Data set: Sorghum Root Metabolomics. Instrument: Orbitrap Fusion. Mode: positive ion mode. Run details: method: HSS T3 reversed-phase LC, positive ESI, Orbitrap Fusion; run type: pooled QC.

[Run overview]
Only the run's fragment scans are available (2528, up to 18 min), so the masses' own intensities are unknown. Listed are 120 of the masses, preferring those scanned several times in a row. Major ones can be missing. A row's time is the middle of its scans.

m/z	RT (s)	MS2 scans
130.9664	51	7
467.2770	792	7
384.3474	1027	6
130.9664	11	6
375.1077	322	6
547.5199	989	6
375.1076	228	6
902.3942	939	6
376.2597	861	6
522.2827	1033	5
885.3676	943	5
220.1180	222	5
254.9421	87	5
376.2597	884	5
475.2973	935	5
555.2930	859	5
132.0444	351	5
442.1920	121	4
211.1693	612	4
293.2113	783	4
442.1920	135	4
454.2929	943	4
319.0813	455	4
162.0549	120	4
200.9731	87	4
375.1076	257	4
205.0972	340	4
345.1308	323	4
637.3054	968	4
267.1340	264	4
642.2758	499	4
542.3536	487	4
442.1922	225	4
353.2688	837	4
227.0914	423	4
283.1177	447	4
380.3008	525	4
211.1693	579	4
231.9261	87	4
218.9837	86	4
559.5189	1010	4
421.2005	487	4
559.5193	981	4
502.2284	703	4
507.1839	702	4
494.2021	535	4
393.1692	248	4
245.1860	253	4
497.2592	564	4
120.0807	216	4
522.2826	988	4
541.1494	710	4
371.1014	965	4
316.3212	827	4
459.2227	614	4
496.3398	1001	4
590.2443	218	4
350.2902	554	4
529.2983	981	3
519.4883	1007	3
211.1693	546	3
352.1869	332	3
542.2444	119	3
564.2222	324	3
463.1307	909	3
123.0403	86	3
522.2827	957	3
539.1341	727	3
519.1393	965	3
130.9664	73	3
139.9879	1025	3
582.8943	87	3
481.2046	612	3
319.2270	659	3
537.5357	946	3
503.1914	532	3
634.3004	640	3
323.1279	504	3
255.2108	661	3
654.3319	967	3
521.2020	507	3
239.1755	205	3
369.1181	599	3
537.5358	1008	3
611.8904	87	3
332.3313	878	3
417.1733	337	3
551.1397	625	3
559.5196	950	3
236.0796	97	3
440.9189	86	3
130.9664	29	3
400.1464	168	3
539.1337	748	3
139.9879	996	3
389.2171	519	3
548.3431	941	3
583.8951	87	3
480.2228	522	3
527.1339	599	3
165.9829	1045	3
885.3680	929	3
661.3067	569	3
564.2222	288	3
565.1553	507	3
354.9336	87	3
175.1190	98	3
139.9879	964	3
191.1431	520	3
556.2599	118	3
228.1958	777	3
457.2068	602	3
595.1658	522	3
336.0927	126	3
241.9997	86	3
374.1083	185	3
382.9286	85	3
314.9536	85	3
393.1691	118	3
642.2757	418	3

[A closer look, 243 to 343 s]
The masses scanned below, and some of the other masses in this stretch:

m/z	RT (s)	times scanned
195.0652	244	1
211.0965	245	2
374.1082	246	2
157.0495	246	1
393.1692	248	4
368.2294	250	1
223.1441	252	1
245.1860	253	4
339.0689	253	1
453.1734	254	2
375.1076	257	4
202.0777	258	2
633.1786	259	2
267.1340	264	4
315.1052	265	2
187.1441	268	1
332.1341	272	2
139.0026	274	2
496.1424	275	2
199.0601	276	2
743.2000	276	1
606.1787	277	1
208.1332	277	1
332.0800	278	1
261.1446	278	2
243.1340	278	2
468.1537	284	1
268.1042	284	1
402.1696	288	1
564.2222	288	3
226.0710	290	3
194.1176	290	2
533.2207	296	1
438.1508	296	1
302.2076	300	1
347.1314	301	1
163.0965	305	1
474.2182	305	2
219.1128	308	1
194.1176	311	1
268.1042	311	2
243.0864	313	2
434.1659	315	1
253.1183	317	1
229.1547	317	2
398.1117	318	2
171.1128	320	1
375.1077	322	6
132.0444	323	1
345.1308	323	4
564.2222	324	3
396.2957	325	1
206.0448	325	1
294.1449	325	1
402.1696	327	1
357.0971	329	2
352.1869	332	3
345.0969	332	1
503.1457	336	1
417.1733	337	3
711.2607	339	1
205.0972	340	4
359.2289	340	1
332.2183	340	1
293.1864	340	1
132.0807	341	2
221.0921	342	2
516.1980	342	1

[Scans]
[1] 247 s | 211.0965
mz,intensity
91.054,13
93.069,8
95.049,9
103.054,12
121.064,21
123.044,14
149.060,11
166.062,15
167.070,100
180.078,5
Likely formula C11H14O4 ([M+H]+, ion C11H15O4+).
Assigned peaks: m/z 91.054 C7H7+ (loss of C4H8O4); m/z 93.069 C7H9+ (loss of C4H6O4); m/z 95.049 C6H7O+ (loss of C5H8O3); m/z 103.054 C8H7+ (loss of C3H8O4); m/z 121.064 C8H9O+ (loss of C3H6O3); m/z 123.044 C7H7O2+ (loss of C4H8O2); m/z 149.060 C9H9O2+ (loss of C2H6O2); m/z 166.062 C9H10O3+•; m/z 167.070 C9H11O3+ (loss of C2H4O)
Structure candidates for C11H14O4 [M+H]+, most likely first: 3-(4-hydroxy-3,5-dimethoxyphenyl)propanal, COc1cc(CCC=O)cc(OC)c1O: 0.16; other: 0.84

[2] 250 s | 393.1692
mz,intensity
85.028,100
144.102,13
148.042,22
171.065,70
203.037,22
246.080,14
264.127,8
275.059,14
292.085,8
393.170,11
Likely formula C16H28N2O7S ([M+H]+, ion C16H29N2O7S+).
Assigned peaks: m/z 85.028 C4H5O2+; m/z 144.102 C7H14NO2+; m/z 148.042 C5H10NO2S+; m/z 171.065 C8H11O4+; m/z 203.037 C8H11O4S+ (loss of C8H18N2O3); m/z 275.059 C14H13NO3S+•; m/z 393.170 C16H29N2O7S+ (precursor)
Structure candidates for C16H28N2O7S [M+H]+, most likely first: CC(=O)NC(CSC(C)CC(=O)OC(CC(=O)[O-])C[N+](C)(C)C)C(=O)O (in silico): 0.15; CC(=O)NC(CSCC(C)C(=O)OC(CC(=O)[O-])C[N+](C)(C)C)C(=O)O (in silico): 0.04; other: 0.81

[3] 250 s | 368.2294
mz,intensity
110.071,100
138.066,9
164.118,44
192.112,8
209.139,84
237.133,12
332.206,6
Likely formula C17H29N5O4 ([M+H]+, ion C17H30N5O4+).
Assigned peaks: m/z 110.071 C5H8N3+; m/z 138.066 C6H8N3O+; m/z 164.118 C9H14N3+; m/z 192.112 C10H14N3O+ (loss of C7H16N2O3); m/z 209.139 C10H17N4O+ (loss of C7H13NO3); m/z 332.206 C17H26N5O2+ (loss of 2 H2O)
Structure candidates for C17H29N5O4 [M+H]+, most likely first: CCC(C)C(NC(=O)C(NC(=O)C(N)Cc1cnc[nH]1)C(C)C)C(=O)O: 0.17; CC(C)CC(NC(=O)C(NC(=O)C(N)Cc1cnc[nH]1)C(C)C)C(=O)O: 0.06; other: 0.77

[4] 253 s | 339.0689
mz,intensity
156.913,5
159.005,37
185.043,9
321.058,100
Likely formula C13H16O9 ([M+Na]+, ion C13H16NaO9+).

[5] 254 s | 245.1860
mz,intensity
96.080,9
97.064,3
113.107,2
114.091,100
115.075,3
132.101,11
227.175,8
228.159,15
Likely N-(6-aminohexanoyl)-6-aminohexanoic acid, NCCCCCC(=O)NCCCCCC(=O)O (C12H24N2O3, [M+H]+).
Assigned peaks: m/z 96.080 C6H10N+ (loss of C6H15NO3); m/z 114.091 C6H12NO+ (loss of C6H13NO2); m/z 132.101 C6H14NO2+ (loss of C6H11NO); m/z 227.175 C12H23N2O2+ (loss of H2O); m/z 228.159 C12H22NO3+ (loss of NH3)
Structure candidates for C12H24N2O3 [M+H]+, most likely first: N-(6-aminohexanoyl)-6-aminohexanoic acid, NCCCCCC(=O)NCCCCCC(=O)O: 0.74; other: 0.26

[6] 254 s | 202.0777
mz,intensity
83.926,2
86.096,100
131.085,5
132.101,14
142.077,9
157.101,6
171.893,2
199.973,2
Unknown.

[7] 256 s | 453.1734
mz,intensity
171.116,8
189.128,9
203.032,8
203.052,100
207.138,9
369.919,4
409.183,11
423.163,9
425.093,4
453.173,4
Likely formula C20H30O10 ([M+Na]+, ion C20H30NaO10+).
Assigned peaks: m/z 171.116 C13H15+; m/z 189.128 C13H17O+; m/z 203.032 C9H8NaO4+; m/z 203.052 C6H12NaO6+; m/z 409.183 C19H30NaO8+ (loss of CO2); m/z 453.173 C20H30NaO10+ (precursor)

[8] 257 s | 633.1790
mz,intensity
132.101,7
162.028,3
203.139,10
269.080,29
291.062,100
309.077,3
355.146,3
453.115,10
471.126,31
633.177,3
Likely formula C28H34O15 ([M+Na]+, ion C28H34NaO15+).
Assigned peaks: m/z 269.080 C16H13O4+; m/z 291.062 C16H12NaO4+; m/z 453.115 C22H22NaO9+ (loss of C6H12O6); m/z 633.177 C28H34NaO15+ (precursor)

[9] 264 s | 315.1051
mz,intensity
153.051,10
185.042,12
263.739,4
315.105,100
Likely formula C12H20O8 ([M+Na]+, ion C12H20NaO8+).
Assigned peaks: m/z 153.051 C6H10NaO3+ (loss of C6H10O5); m/z 185.042 C6H10NaO5+ (loss of C6H10O3); m/z 315.105 C12H20NaO8+ (precursor)
Structure candidates for C12H20O8 [M+Na]+, most likely first: CC1(C)COC(=O)C1OC1OC(CO)C(O)C(O)C1O: 0.10; CC(=O)CCCC(=O)OC1OC(CO)C(O)C(O)C1O (in silico): 0.06; other: 0.84

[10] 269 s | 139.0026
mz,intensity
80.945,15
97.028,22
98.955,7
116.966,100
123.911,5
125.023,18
Reads as inorganic or metal-containing ion.

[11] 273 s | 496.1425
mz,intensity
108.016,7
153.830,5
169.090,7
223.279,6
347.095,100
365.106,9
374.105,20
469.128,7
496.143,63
Composition C20H27NNaO12+; not identified further.

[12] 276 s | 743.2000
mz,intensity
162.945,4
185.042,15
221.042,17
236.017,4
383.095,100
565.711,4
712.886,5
Tentative composition C30H40NaO20+.
Assigned peaks: m/z 185.042 C6H10NaO5+; m/z 221.042 C9H10NaO5+; m/z 383.095 C17H19O10+

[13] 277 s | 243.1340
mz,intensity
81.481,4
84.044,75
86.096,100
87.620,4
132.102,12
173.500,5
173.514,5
Composition C11H19N2O4+; not identified further.
Assigned peaks: m/z 84.044 C4H6NO+ (loss of C7H13NO3); m/z 86.096 C5H12N+ (loss of C6H7NO4); m/z 132.102 C6H14NO2+ (loss of C5H5NO2)

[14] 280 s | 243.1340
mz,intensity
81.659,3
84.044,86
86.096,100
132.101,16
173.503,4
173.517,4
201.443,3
Composition C11H19N2O4+; not identified further. Class: Carboxylic acids and derivatives.
Assigned peaks: m/z 84.044 C4H6NO+ (loss of C7H13NO3); m/z 86.096 C5H12N+ (loss of C6H7NO4); m/z 132.101 C6H14NO2+ (loss of C5H5NO2)

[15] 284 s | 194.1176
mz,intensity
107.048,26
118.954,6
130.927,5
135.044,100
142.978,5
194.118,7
Composition C11H16NO2+; not identified further.
Assigned peaks: m/z 107.048 C7H7O+ (loss of C4H9NO); m/z 135.044 C8H7O2+ (loss of C3H9N); m/z 194.118 C11H16NO2+ (precursor)

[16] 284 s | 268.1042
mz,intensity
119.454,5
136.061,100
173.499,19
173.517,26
Composition C10H14N5O4+; not identified further. This scan alone may not settle the call.
Assigned peaks: m/z 136.061 C5H6N5+ (loss of C5H8O4)
Structure candidates for C10H13N5O4 [M+H]+, most likely first: 2-(hydroxymethyl)-5-(2-imino-1H-purin-9-yl)oxolane-3,4-diol, N=c1nc2c(c[nH]1)ncn2C1OC(CO)C(O)C1O: 0.11; Adenosine, Nc1ncnc2c1ncn2C1OC(CO)C(O)C1O: 0.06; 2-(6-aminopurin-9-yl)oxane-3,4,5-triol, Nc1ncnc2c1ncn2C1OCC(O)C(O)C1O: 0.04; other: 0.79

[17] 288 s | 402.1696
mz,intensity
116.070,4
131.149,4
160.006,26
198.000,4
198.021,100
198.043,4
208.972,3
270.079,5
Tentative formulas, best first: C17H28N3O6S+ 0.66. Top candidate: [M+H]+ of C17H27N3O6S. Assuming C17H28N3O6S+: fragments: 270.079 C12H16NO4S+, 198.021 C8H8NO3S+, 160.006 C5H6NO3S+.

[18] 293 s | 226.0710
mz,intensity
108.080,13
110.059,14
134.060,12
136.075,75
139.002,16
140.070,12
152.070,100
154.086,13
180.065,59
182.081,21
Likely formula C10H11NO5 ([M+H]+, ion C10H12NO5+).
Assigned peaks: m/z 108.080 C7H10N+ (loss of C3H2O5); m/z 110.059 C6H8NO+ (loss of C4H4O4); m/z 134.060 C8H8NO+ (loss of C2H4O4); m/z 136.075 C8H10NO+ (loss of C2H2O4); m/z 140.070 C7H10NO2+ (loss of C3H2O3); m/z 152.070 C8H10NO2+ (loss of C2H2O3); m/z 154.086 C8H12NO2+ (loss of C2O3); m/z 180.065 C9H10NO3+ (loss of CH2O2); m/z 182.081 C9H12NO3+ (loss of CO2)

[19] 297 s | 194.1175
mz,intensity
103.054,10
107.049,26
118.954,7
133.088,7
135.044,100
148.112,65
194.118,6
Likely formula C11H15NO2 ([M+H]+, ion C11H16NO2+).
Assigned peaks: m/z 103.054 C8H7+ (loss of C3H9NO2); m/z 107.049 C7H7O+ (loss of C4H9NO); m/z 135.044 C8H7O2+ (loss of C3H9N); m/z 148.112 C10H14N+ (loss of CH2O2); m/z 194.118 C11H16NO2+ (precursor)
Structure candidates for C11H15NO2 [M+H]+, most likely first: 2-phenyl-2-(propylamino)acetic acid, CCCNC(C(=O)O)c1ccccc1: 0.28; other: 0.72

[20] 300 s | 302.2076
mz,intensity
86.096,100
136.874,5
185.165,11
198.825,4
Likely formula C14H27N3O4 ([M+H]+, ion C14H28N3O4+).
Assigned peaks: m/z 86.096 C5H12N+; m/z 185.165 C10H21N2O+ (loss of C4H7NO3)
Structure candidates for C14H27N3O4 [M+H]+, most likely first: CC(C)CC(N)C(=O)NCC(=O)NC(CC(C)C)C(=O)O: 0.14; Ile-Gly-Ile, CCC(C)C(N)C(=O)NCC(=O)NC(C(=O)O)C(C)CC: 0.06; Ile-Leu-Gly, CCC(C)C(N)C(=O)NC(CC(C)C)C(=O)NCC(=O)O: 0.04; Leu-Ile-Gly, CCC(C)C(NC(=O)C(N)CC(C)C)C(=O)NCC(=O)O: 0.04; other: 0.72

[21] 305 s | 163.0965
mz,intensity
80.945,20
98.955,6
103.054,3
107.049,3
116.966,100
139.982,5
Reads as inorganic or metal-containing ion.

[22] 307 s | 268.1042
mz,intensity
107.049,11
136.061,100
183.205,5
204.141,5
Likely formula C10H13N5O4 ([M+H]+, ion C10H14N5O4+).
Assigned peaks: m/z 107.049 C7H7O+ (loss of C3H7N5O3); m/z 136.061 C5H6N5+ (loss of C5H8O4)
Structure candidates for C10H13N5O4 [M+H]+, most likely first: 2-(hydroxymethyl)-5-(2-imino-1H-purin-9-yl)oxolane-3,4-diol, N=c1nc2c(c[nH]1)ncn2C1OC(CO)C(O)C1O: 0.14; 2-(6-aminopurin-9-yl)oxane-3,4,5-triol, Nc1ncnc2c1ncn2C1OCC(O)C(O)C1O: 0.07; Adenosine, Nc1ncnc2c1ncn2C1OC(CO)C(O)C1O: 0.06; other: 0.73

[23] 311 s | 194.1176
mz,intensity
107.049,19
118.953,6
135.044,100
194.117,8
Composition C11H16NO2+; not identified further.
Assigned peaks: m/z 107.049 C7H7O+ (loss of C4H9NO); m/z 135.044 C8H7O2+ (loss of C3H9N); m/z 194.117 C11H16NO2+ (precursor)

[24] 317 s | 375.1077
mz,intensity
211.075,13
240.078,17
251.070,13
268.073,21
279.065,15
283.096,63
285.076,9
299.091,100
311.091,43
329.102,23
Likely formula C19H18O8 ([M+H]+, ion C19H19O8+).
Assigned peaks: m/z 211.075 C14H11O2+ (loss of C5H8O6); m/z 240.078 C15H12O3+•; m/z 251.070 C16H11O3+ (loss of C3H8O5); m/z 268.073 C16H12O4+•; m/z 279.065 C17H11O4+; m/z 283.096 C17H15O4+ (loss of C2H4O4); m/z 299.091 C17H15O5+ (loss of C2H4O3); m/z 311.091 C18H15O5+ (loss of CH2O2 + H2O)
Structure candidates for C19H18O8 [M+H]+, most likely first: COc1cc(C2Oc3c(OC)cc(C(=O)C(=O)O)cc3C2CO)ccc1O (in silico): 0.16; other: 0.84

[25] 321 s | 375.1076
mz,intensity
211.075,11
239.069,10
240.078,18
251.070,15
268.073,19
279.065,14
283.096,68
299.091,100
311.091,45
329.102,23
Likely formula C19H18O8 ([M+H]+, ion C19H19O8+).
Assigned peaks: m/z 211.075 C14H11O2+ (loss of C5H8O6); m/z 239.069 C15H11O3+ (loss of C4H8O5); m/z 240.078 C15H12O3+•; m/z 251.070 C16H11O3+ (loss of C3H8O5); m/z 268.073 C16H12O4+•; m/z 279.065 C17H11O4+; m/z 283.096 C17H15O4+ (loss of C2H4O4); m/z 299.091 C17H15O5+ (loss of C2H4O3); m/z 311.091 C18H15O5+ (loss of CH2O2 + H2O); m/z 329.102 C18H17O6+ (loss of CH2O2)
Structure candidates for C19H18O8 [M+H]+, most likely first: COc1cc(C2Oc3c(OC)cc(C(=O)C(=O)O)cc3C2CO)ccc1O (in silico): 0.16; other: 0.84

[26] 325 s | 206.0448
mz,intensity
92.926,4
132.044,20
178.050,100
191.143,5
Tentatively xanthurenic acid, O=C(O)c1cc(O)c2cccc(O)c2n1 or a related isomer (C10H7NO4, [M+H]+).
Assigned peaks: m/z 132.044 C8H6NO+ (loss of C2H2O3); m/z 178.050 C9H8NO3+ (loss of CO)
Structure candidates for C10H7NO4 [M+H]+, most likely first: xanthurenic acid, O=C(O)c1cc(O)c2cccc(O)c2n1: 0.48; 6-hydroxykynurenic acid, O=C(O)c1cc(=O)c2cc(O)ccc2[nH]1: 0.08; other: 0.44

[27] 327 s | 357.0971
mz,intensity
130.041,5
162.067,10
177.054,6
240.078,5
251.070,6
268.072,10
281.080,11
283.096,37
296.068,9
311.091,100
Composition C19H17O7+; not identified further.
Assigned peaks: m/z 177.054 C10H9O3+ (loss of C9H8O4); m/z 251.070 C16H11O3+ (loss of C3H6O4); m/z 281.080 C17H13O4+ (loss of C2H4O3); m/z 283.096 C17H15O4+ (loss of C2H2O3); m/z 311.091 C18H15O5+ (loss of CH2O2)

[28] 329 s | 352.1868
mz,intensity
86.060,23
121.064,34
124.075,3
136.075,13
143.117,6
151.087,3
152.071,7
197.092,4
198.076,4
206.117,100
Likely formula C17H25N3O5 ([M+H]+, ion C17H26N3O5+).
Assigned peaks: m/z 86.060 C4H8NO+; m/z 121.064 C8H9O+; m/z 136.075 C8H10NO+; m/z 143.117 C7H15N2O+; m/z 152.071 C8H10NO2+; m/z 206.117 C12H16NO2+ (loss of C5H10N2O3)
Structure candidates for C17H25N3O5 [M+H]+, most likely first: NC(CCC(=O)NCCCC(=O)NCCc1ccc(O)cc1)C(=O)O (in silico): 0.22; other: 0.78

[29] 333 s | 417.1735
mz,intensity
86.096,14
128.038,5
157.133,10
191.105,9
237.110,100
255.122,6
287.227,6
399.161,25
Level 4: C21H22F2N4O3 | [M+H]+.
Assigned peaks: m/z 86.096 C5H12N+; m/z 157.133 C8H17N2O+; m/z 237.110 C11H15N3O3+•; m/z 399.161 C21H21F2N4O2+ (loss of H2O)

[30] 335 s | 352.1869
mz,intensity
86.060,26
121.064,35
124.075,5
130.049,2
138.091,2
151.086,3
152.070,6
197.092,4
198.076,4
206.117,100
Likely formula C17H25N3O5 ([M+H]+, ion C17H26N3O5+). Class: Carboxylic acids and derivatives.
Assigned peaks: m/z 86.060 C4H8NO+; m/z 121.064 C8H9O+; m/z 124.075 C7H10NO+; m/z 152.070 C8H10NO2+; m/z 198.076 C9H12NO4+ (loss of C8H14N2O); m/z 206.117 C12H16NO2+ (loss of C5H10N2O3)
Structure candidates for C17H25N3O5 [M+H]+, most likely first: NC(CCC(=O)NCCCC(=O)NCCc1ccc(O)cc1)C(=O)O (in silico): 0.22; other: 0.78

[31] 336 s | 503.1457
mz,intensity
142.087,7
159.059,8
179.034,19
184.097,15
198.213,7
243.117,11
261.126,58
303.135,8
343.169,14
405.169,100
Likely formula C17H31N2O11PS ([M+H]+, ion C17H32N2O11PS+).
Assigned peaks: m/z 142.087 C7H12NO2+; m/z 159.059 C6H11N2OS+; m/z 179.034 C9H7O4+; m/z 184.097 C9H14NO3+; m/z 261.126 C11H21N2O3S+; m/z 303.135 C14H24O5P+; m/z 343.169 C14H32O5PS+ (loss of C3N2O6)

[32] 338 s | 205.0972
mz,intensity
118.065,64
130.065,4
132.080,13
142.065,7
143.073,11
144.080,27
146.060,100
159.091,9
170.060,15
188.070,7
Neutral formula C11H12N2O2 ([M+H]+); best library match Tryptophan, SMILES NC(Cc1c[nH]c2ccccc12)C(=O)O.
Assigned peaks: m/z 118.065 C8H8N+ (loss of C3H5NO2); m/z 130.065 C9H8N+ indolylmethyl (quinolinium); m/z 132.080 C9H10N+ (loss of C2H3NO2); m/z 142.065 C10H8N+ (loss of CH5NO2); m/z 143.073 C10H9N+•; m/z 144.080 C10H10N+ (loss of CH3NO2); m/z 146.060 C9H8NO+ (loss of C2H5NO); m/z 159.091 C10H11N2+ tryptophan immonium; m/z 170.060 C11H8NO+ (loss of H2O + NH3); m/z 188.070 C11H10NO2+ (loss of NH3)

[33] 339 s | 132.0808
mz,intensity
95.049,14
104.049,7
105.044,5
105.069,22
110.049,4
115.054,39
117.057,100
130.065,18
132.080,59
Composition C9H10N+; not identified further. Possibly formed in the source.
Assigned peaks: m/z 104.049 C7H6N+ (loss of C2H4); m/z 105.069 C8H9+ (loss of HCN); m/z 115.054 C9H7+ (loss of NH3); m/z 117.057 C8H7N+•; m/z 132.080 C9H10N+ (precursor)

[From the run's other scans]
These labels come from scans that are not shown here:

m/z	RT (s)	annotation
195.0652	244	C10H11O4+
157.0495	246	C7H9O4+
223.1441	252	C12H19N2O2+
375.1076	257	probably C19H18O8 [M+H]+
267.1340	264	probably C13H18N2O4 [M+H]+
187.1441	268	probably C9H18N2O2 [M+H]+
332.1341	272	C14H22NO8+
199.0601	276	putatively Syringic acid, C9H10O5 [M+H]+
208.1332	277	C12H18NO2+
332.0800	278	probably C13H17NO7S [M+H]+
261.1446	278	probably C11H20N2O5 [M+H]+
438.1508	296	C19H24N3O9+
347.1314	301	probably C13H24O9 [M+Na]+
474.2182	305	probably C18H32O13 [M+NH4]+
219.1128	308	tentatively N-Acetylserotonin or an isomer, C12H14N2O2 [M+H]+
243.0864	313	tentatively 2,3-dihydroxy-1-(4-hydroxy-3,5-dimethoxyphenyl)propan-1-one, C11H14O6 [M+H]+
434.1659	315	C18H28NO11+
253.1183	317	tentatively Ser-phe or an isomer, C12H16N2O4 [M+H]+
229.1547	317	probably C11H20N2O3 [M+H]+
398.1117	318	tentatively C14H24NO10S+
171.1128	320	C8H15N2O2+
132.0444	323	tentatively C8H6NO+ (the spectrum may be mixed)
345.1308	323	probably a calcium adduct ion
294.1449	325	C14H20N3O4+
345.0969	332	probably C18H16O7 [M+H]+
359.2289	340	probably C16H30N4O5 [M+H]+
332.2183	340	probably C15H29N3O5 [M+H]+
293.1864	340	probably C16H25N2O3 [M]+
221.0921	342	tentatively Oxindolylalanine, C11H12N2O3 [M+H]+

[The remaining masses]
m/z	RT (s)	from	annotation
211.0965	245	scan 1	probably C11H14O4 [M+H]+
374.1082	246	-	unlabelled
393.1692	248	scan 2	probably C16H28N2O7S [M+H]+
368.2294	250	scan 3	probably C17H29N5O4 [M+H]+
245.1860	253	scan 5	likely N-(6-aminohexanoyl)-6-aminohexanoic acid, C12H24N2O3 [M+H]+, usually a lab contaminant
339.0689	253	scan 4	probably C13H16O9 [M+Na]+
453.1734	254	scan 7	probably C20H30O10 [M+Na]+
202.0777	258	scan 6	unlabelled
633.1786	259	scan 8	probably C28H34O15 [M+Na]+
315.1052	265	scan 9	probably C12H20O8 [M+Na]+
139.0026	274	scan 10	probably an inorganic or metal-containing ion
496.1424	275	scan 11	probably C20H27NNaO12+
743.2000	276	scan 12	tentatively C30H40NaO20+
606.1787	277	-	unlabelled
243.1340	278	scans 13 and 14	C11H19N2O4+
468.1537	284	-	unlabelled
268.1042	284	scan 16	probably C10H14N5O4+
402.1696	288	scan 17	unlabelled
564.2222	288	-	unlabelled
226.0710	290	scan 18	probably C10H11NO5 [M+H]+
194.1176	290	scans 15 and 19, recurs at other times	probably C11H15NO2 [M+H]+ (perhaps background, or a peak's tail)
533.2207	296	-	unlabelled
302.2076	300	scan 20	probably C14H27N3O4 [M+H]+
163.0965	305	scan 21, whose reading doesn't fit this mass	unlabelled
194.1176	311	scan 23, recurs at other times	C11H16NO2+ (perhaps background, or a peak's tail)
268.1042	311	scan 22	probably C10H13N5O4 [M+H]+
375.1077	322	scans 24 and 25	probably C19H18O8 [M+H]+
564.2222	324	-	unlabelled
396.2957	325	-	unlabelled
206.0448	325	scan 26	tentatively xanthurenic acid or an isomer, C10H7NO4 [M+H]+
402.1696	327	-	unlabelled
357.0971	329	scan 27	C19H17O7+
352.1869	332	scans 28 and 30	probably C17H25N3O5 [M+H]+
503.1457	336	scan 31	probably C17H31N2O11PS [M+H]+
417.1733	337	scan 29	probably C21H22F2N4O3 [M+H]+
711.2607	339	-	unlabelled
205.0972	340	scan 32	putatively Tryptophan, C11H12N2O2 [M+H]+
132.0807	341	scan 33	C9H10N+
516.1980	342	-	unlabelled